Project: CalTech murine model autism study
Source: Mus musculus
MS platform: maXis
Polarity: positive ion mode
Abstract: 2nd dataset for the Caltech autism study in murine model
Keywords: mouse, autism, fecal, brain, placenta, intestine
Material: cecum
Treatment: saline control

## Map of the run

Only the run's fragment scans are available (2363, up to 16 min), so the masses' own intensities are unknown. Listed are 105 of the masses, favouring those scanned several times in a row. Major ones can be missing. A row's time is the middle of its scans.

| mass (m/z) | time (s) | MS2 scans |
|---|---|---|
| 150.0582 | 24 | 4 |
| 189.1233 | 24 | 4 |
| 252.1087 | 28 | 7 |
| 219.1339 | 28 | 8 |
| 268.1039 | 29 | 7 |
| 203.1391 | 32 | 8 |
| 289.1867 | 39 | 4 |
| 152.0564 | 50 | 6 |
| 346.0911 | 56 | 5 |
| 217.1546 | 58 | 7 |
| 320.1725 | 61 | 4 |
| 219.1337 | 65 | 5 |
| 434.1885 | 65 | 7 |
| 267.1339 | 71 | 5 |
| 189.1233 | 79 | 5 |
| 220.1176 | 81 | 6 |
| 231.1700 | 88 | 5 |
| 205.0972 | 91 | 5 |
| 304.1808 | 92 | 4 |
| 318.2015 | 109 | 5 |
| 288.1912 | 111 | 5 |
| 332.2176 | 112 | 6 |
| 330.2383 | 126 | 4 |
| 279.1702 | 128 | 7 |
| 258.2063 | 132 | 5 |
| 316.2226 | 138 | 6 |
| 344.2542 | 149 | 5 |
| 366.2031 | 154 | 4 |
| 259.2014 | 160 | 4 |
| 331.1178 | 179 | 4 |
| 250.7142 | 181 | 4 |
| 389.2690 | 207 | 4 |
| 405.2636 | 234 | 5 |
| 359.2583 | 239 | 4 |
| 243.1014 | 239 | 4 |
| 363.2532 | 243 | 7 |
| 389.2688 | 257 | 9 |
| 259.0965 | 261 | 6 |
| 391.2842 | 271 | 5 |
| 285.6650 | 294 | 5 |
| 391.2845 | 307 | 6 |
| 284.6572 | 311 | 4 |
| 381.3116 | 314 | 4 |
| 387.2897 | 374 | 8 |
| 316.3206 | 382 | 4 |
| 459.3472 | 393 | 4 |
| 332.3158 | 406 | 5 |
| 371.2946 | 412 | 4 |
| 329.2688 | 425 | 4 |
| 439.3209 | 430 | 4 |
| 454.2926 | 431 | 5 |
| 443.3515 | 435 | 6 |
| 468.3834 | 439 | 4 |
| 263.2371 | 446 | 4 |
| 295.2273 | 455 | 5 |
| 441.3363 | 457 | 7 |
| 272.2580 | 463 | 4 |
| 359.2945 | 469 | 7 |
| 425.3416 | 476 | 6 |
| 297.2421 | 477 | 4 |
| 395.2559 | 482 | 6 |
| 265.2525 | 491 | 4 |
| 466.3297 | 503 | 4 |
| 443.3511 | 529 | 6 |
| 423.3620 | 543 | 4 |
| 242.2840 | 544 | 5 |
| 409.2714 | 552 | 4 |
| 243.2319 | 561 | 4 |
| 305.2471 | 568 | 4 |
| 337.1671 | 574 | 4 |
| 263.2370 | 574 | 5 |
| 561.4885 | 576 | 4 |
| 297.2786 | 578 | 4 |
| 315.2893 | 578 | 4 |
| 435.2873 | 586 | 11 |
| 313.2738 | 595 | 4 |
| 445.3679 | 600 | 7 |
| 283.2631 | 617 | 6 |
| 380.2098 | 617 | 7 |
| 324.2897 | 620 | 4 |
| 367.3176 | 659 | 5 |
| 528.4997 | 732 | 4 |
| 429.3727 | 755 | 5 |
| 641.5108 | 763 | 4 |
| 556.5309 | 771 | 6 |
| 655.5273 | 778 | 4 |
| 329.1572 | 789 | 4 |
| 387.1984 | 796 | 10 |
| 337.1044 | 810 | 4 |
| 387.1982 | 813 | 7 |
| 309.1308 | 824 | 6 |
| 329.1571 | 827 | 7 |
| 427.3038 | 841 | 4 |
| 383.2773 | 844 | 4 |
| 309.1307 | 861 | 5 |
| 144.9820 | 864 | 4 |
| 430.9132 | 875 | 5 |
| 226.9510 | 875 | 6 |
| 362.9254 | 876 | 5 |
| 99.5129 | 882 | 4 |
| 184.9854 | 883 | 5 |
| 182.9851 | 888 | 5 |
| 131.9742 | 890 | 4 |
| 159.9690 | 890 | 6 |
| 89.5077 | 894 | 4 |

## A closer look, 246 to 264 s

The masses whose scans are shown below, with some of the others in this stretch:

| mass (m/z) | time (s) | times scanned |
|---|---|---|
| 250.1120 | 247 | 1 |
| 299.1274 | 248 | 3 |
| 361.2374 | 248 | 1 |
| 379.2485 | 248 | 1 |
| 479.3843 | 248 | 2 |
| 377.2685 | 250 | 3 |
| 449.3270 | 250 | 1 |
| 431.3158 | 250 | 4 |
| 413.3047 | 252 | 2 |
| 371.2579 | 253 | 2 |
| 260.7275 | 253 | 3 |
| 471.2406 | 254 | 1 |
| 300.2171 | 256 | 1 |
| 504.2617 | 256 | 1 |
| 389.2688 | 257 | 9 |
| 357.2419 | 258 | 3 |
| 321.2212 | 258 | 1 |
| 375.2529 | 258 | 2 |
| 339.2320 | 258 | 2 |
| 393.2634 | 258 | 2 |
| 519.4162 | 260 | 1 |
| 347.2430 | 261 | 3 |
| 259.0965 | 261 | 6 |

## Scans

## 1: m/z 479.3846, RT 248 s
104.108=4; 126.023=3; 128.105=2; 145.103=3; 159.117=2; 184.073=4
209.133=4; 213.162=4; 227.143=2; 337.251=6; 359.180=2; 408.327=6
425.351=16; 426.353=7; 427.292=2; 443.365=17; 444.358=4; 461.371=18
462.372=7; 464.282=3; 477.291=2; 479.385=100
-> The ion is C28H51N2O4+. This scan alone may not settle the call.

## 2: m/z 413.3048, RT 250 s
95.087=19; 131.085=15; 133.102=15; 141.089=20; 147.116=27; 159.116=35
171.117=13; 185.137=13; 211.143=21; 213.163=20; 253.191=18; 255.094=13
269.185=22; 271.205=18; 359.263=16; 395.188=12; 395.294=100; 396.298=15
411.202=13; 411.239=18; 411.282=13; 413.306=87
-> The ion is C27H41O3+.

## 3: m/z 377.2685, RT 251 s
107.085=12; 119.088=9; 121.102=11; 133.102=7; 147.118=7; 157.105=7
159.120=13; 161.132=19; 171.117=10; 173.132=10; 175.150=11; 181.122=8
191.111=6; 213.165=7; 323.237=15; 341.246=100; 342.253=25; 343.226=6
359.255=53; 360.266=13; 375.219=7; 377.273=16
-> Likely formula C23H36O4 ([M+H]+, ion C23H37O4+).

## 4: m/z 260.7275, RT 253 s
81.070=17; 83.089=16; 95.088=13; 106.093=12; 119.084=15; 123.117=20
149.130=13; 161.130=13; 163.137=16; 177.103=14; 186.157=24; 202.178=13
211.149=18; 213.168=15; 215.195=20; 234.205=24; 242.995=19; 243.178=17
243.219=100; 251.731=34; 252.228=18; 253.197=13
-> No formula scored well. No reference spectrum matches.

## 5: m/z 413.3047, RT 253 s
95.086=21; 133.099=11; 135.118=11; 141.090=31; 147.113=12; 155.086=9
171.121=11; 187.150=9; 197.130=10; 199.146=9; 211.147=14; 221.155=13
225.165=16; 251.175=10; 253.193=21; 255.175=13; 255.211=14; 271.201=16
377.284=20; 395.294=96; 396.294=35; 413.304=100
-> The ion is C27H41O3+. (p = 0.99).
Chance of each structure: Calcipotriol, C=C1C(=CC=C2CCCC3(C)C2CCC3C(C)C=CC(O)C2CC2)CC(O)CC1O as [M+H]+, p=33%; C=C1C(=CC=C2CCCC3(C)C2CCC3C(C)C=CC=C(C)CO)CC(O)CC1O as [M+H]+, p=6%; 23S,25-dihydroxy-24-oxocholecalciferol, C=C1CCC(O)CC1=CC=C1CCCC2(C)C1CCC2C(C)CC(O)C(=O)C(C)(C)O as [M+H-H2O]+, p=4%; C=C1C(=CC=C2CCCC3(C)C2CCC3C(C)CCC(=O)C=CC)CC(O)CC1O as [M+H]+, p=3%; something else, p=54%
Annotated peaks: 413.304 C27H41O3+ (precursor); 395.294 C27H39O2+ (loss of H2O); 377.284 C27H37O+ (loss of 2 H2O); 255.211 C19H27+; 255.175 C18H23O+; 155.086 C12H11+; 141.090 C8H13O2+; 95.086 C7H11+

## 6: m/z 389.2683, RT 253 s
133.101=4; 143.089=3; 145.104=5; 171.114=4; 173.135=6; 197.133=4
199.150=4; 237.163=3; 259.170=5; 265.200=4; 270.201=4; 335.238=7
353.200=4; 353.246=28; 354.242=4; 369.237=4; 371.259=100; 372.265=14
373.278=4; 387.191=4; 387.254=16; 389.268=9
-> Likely formula C24H36O4 ([M+H]+, ion C24H37O4+). This scan alone may not settle the call. (p = 0.74).
Chance of each structure for C24H36O4 [M+H]+: 3,12-Diketocholanic acid, CC(CCC(=O)O)C1CCC2C3CCC4CC(=O)CCC4(C)C3CC(=O)C12C, p=22%; 3beta-Hydroxy-11-oxo-5beta-chol-8-en-24-oic Acid, CC(CCC(=O)O)C1CCC2C3=C(C(=O)CC21C)C1(C)CCC(O)CC1CC3, p=6%; 3alpha-Hydroxy-15-oxo-5beta-chol-8-en-24-oic Acid, CC(CCC(=O)O)C1CC(=O)C2C3=C(CCC21C)C1(C)CCC(O)CC1CC3, p=4%; something else, p=68%
Annotated peaks: 389.268 C24H37O4+ (precursor); 371.259 C24H35O3+ (loss of H2O); 353.246 C24H33O2+ (loss of 2 H2O)

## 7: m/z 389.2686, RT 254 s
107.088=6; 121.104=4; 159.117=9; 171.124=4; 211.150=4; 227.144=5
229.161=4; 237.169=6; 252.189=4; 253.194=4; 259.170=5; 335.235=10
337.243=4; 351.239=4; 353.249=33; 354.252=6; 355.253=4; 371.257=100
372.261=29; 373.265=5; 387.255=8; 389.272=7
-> Likely formula C24H36O4 ([M+H]+, ion C24H37O4+). This scan alone may not settle the call. (p = 0.77).
Annotated peaks: 389.272 C24H37O4+ (precursor); 371.257 C24H35O3+ (loss of H2O); 253.194 C19H25+; 227.144 C16H19O+; 159.117 C12H15+

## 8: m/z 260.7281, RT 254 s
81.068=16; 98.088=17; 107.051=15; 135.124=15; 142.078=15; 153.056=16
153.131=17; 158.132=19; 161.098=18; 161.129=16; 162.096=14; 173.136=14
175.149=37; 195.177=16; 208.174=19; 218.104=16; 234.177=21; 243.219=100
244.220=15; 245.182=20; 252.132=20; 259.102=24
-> No formula scored well. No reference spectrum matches.

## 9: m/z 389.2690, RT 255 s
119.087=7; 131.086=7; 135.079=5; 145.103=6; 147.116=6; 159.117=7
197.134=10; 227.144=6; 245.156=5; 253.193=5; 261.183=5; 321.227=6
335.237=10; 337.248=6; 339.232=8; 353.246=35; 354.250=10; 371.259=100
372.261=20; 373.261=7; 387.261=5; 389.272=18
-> The ion is C24H37O4+. This scan alone may not settle the call.

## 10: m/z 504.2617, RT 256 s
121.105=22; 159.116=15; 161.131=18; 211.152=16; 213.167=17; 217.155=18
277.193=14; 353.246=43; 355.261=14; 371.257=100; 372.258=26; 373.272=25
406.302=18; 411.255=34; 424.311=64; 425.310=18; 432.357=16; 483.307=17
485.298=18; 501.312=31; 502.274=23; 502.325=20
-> Best ion formula, uncertain: C24H42NO8S+. Much of the strong signal is not assigned to this ion.

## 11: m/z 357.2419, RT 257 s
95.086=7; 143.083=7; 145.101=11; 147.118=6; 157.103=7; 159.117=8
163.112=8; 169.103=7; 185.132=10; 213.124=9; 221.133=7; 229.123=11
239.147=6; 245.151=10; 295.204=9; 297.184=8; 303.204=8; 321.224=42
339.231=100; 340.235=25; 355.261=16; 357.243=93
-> The ion is C23H33O3+. This scan alone may not settle the call. (p = 0.93).
Chance of each structure for C23H32O3 [M+H]+: beta-Anhydroepidigitoxigenin, CC12CCC3C(CCC4CC(O)CCC43C)C1=CCC2C1=CC(=O)OC1, p=6%; CC12CCC3C(=C1CCC2C1=CC(=O)OC1)CCC1CC(O)CCC13C, p=5%; CC12CCC(O)CC1CCC1=C2CCC2(C)C(C3=CC(=O)OC3)CCC12, p=4%; something else, p=85%
Annotated peaks: 357.243 C23H33O3+ (precursor); 339.231 C23H31O2+ (loss of H2O); 297.184 C20H25O2+ (loss of C3H8O); 295.204 C21H27O+ (loss of C2H6O2); 185.132 C14H17+; 163.112 C11H15O+; 159.117 C12H15+; 145.101 C11H13+; 95.086 C7H11+

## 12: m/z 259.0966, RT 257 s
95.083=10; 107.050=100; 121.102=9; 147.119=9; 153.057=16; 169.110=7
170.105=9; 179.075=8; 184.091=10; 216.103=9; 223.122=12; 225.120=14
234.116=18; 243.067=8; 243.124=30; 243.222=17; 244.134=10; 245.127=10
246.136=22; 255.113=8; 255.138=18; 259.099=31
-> Best ion formula, uncertain: C15H15O4+. Much of the strong signal is not assigned to this ion.

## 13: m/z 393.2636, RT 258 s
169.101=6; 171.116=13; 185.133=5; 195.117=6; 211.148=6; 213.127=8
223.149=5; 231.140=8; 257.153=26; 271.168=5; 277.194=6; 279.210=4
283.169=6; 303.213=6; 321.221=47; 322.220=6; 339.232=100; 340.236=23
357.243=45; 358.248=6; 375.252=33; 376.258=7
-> Tentatively CC(CC(=O)O)C1CCC2C3C(=O)CC4CC(O)CCC4(C)C3CC(O)C12C or a related isomer (C23H36O5, [M+H]+). (p = 0.51). Class: Steroids and steroid derivatives.
Chance of each structure for C23H36O5 [M+H]+: CC(CC(=O)O)C1CCC2C3C(=O)CC4CC(O)CCC4(C)C3CC(O)C12C, p=40%; 20,22-dihydrodigoxigenin, CC12CCC(O)CC1CCC1C2CC(O)C2(C)C(C3COC(=O)C3)CCC12O, p=6%; something else, p=54%
Annotated peaks: 375.252 C23H35O4+ (loss of H2O); 357.243 C23H33O3+ (loss of 2 H2O); 339.232 C23H31O2+ (loss of 3 H2O); 321.221 C23H29O+; 277.194 C21H25+; 213.127 C15H17O+; 211.148 C16H19+; 195.117 C15H15+; 185.133 C14H17+; 171.116 C13H15+; 169.101 C13H13+

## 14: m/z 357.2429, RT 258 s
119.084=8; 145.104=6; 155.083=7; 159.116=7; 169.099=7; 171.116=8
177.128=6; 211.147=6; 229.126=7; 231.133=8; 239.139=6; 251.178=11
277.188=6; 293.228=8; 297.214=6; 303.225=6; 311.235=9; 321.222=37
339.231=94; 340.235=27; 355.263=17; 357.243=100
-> Elutes with scan 13, and together they fit one molecule, C23H36O5, as [M+H]+ there and [M+H-2H2O]+ here. So this ion is probably C23H33O3+.
Chance of each structure: Digitoxigenin, CC12CCC(O)CC1CCC1C2CCC2(C)C(C3=CC(=O)OC3)CCC12O as [M+H-H2O]+, p=10%; CC12CCC(O)CC1CCC1=C2CCC2(C)C(C3=CC(=O)OC3)CCC12 as [M+H]+, p=8%; beta-Anhydroepidigitoxigenin, CC12CCC3C(CCC4CC(O)CCC43C)C1=CCC2C1=CC(=O)OC1 as [M+H]+, p=7%; something else, p=75%
Annotated peaks: 357.243 C23H33O3+ (precursor); 339.231 C23H31O2+ (loss of H2O); 321.222 C23H29O+ (loss of 2 H2O); 251.178 C19H23+; 171.116 C13H15+; 159.116 C12H15+

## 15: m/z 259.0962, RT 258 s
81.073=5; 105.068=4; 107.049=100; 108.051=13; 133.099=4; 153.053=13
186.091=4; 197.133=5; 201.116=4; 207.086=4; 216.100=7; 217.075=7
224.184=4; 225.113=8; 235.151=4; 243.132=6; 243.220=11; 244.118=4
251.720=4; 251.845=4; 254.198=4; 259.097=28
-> Likely formula C15H14O4 ([M+H]+, ion C15H15O4+). (p = 0.75).
Chance of each structure for C15H14O4 [M+H]+: Davidigenin, O=C(CCc1ccc(O)cc1)c1ccc(O)cc1O, p=15%; 1-(2,6-dihydroxyphenyl)-3-(4-hydroxyphenyl)propan-1-one, O=C(CCc1ccc(O)cc1)c1c(O)cccc1O, p=6%; something else, p=79%
Annotated peaks: 259.097 C15H15O4+ (precursor); 107.049 C7H7O+

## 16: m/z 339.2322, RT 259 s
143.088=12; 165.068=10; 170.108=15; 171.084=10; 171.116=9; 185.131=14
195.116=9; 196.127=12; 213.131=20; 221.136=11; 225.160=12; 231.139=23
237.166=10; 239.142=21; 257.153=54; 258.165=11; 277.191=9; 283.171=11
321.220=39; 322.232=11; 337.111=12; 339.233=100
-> Best ion formula, uncertain: C23H31O2+.

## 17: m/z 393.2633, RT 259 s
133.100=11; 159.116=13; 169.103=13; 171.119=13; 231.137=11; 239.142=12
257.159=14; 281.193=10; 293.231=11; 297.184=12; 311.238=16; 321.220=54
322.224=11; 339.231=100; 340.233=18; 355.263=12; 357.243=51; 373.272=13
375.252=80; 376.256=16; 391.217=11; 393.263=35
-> Likely formula C23H36O5 ([M+H]+, ion C23H37O5+). (p = 0.92). Class: Steroids and steroid derivatives.
Chance of each structure for C23H36O5 [M+H]+: 20,22-dihydrodigoxigenin, CC12CCC(O)CC1CCC1C2CC(O)C2(C)C(C3COC(=O)C3)CCC12O, p=7%; CC(CC(=O)O)C1CCC2C3C(=O)CC4CC(O)CCC4(C)C3CC(O)C12C, p=6%; something else, p=87%
Annotated peaks: 393.263 C23H37O5+ (precursor); 375.252 C23H35O4+ (loss of H2O); 357.243 C23H33O3+ (loss of 2 H2O); 339.231 C23H31O2+ (loss of 3 H2O); 321.220 C23H29O+; 297.184 C20H25O2+; 293.231 C15H33O5+

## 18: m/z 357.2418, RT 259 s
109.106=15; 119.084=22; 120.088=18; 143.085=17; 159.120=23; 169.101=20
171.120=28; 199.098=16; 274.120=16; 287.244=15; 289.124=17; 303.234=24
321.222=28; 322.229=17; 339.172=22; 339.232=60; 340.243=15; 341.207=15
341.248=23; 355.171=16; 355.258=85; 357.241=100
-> Appears at about the same time as scan 13, and the two masses fit one molecule, C23H36O5, as [M+H]+ there and [M+H-2H2O]+ here. So this ion is probably C23H33O3+.

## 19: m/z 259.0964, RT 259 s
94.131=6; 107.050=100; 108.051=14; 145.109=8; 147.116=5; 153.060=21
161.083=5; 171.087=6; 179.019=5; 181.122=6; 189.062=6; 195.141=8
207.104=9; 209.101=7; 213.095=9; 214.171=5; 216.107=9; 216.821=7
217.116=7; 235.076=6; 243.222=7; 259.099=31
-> The ion is C15H15O4+. This scan alone may not settle the call.

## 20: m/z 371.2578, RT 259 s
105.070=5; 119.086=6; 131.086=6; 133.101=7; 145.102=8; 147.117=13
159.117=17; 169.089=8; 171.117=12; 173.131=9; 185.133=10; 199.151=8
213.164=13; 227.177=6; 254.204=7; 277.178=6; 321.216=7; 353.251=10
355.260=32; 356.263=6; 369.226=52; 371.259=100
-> Elutes with scan 6, and the two masses fit one molecule, C24H36O4, as [M+H]+ there and [M+H-H2O]+ here. So this ion is probably C24H35O3+.

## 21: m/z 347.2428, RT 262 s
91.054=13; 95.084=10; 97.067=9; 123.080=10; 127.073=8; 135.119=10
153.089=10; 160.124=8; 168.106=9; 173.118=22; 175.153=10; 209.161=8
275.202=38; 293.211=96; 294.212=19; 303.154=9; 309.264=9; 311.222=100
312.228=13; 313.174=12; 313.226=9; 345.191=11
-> Likely formula C18H34O6 ([M+H]+, ion C18H35O6+). (p = 0.86). Class: Fatty Acyls.
Chance of each structure for C18H34O6 [M+H]+: Phloionic acid, O=C(O)CCCCCCCC(O)C(O)CCCCCCCC(=O)O, p=38%; something else, p=62%
Annotated peaks: 311.222 C18H31O4+ (loss of 2 H2O); 293.211 C18H29O3+ (loss of 3 H2O); 173.118 C9H17O3+; 123.080 C8H11O+; 91.054 C7H7+

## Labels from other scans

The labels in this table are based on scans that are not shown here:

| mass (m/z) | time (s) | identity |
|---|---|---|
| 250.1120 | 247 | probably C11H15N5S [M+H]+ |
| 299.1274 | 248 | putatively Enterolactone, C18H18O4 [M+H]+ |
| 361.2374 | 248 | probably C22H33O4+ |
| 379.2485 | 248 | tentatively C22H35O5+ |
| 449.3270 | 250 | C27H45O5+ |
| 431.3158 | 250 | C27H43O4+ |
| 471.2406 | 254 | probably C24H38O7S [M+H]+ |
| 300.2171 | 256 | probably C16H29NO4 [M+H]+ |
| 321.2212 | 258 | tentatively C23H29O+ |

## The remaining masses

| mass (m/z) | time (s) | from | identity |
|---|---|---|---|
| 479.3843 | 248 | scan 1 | probably C28H51N2O4+ |
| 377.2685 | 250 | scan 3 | probably C23H36O4 [M+H]+ |
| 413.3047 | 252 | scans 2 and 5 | probably C27H41O3+ |
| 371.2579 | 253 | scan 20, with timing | probably [M+H-H2O]+ of the molecule that gives 389.2688 (C24H36O4) |
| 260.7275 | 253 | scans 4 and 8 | unassigned |
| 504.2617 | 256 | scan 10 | tentatively C24H42NO8S+ (the spectrum may be mixed) |
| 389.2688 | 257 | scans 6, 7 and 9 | probably C24H36O4 [M+H]+ |
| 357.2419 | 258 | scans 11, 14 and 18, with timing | probably [M+H-2H2O]+ of the molecule that gives 393.2634 (C23H36O5) |
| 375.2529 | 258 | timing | probably [M+H-H2O]+ of the molecule that gives 393.2634 (C23H36O5) |
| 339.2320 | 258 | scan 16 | tentatively C23H31O2+ |
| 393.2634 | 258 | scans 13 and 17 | tentatively CC(CC(=O)O)C1CCC2C3C(=O)CC4CC(O)CCC4(C)C3CC(O)C12C or an isomer, C23H36O5 [M+H]+ |
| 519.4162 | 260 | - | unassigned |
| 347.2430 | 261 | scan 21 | probably C18H34O6 [M+H]+ |
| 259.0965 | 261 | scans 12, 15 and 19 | probably C15H14O4 [M+H]+ |

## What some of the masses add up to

- At 257 s, 2 masses probably come from one molecule, C24H36O4: 389.2688 [M+H]+ and 371.2579 [M+H-H2O]+.
- At 258 s, 3 masses probably come from one molecule, tentatively CC(CC(=O)O)C1CCC2C3C(=O)CC4CC(O)CCC4(C)C3CC(O)C12C or an isomer (C23H36O5): 393.2634 [M+H]+, 375.2529 [M+H-H2O]+ and 357.2419 [M+H-2H2O]+.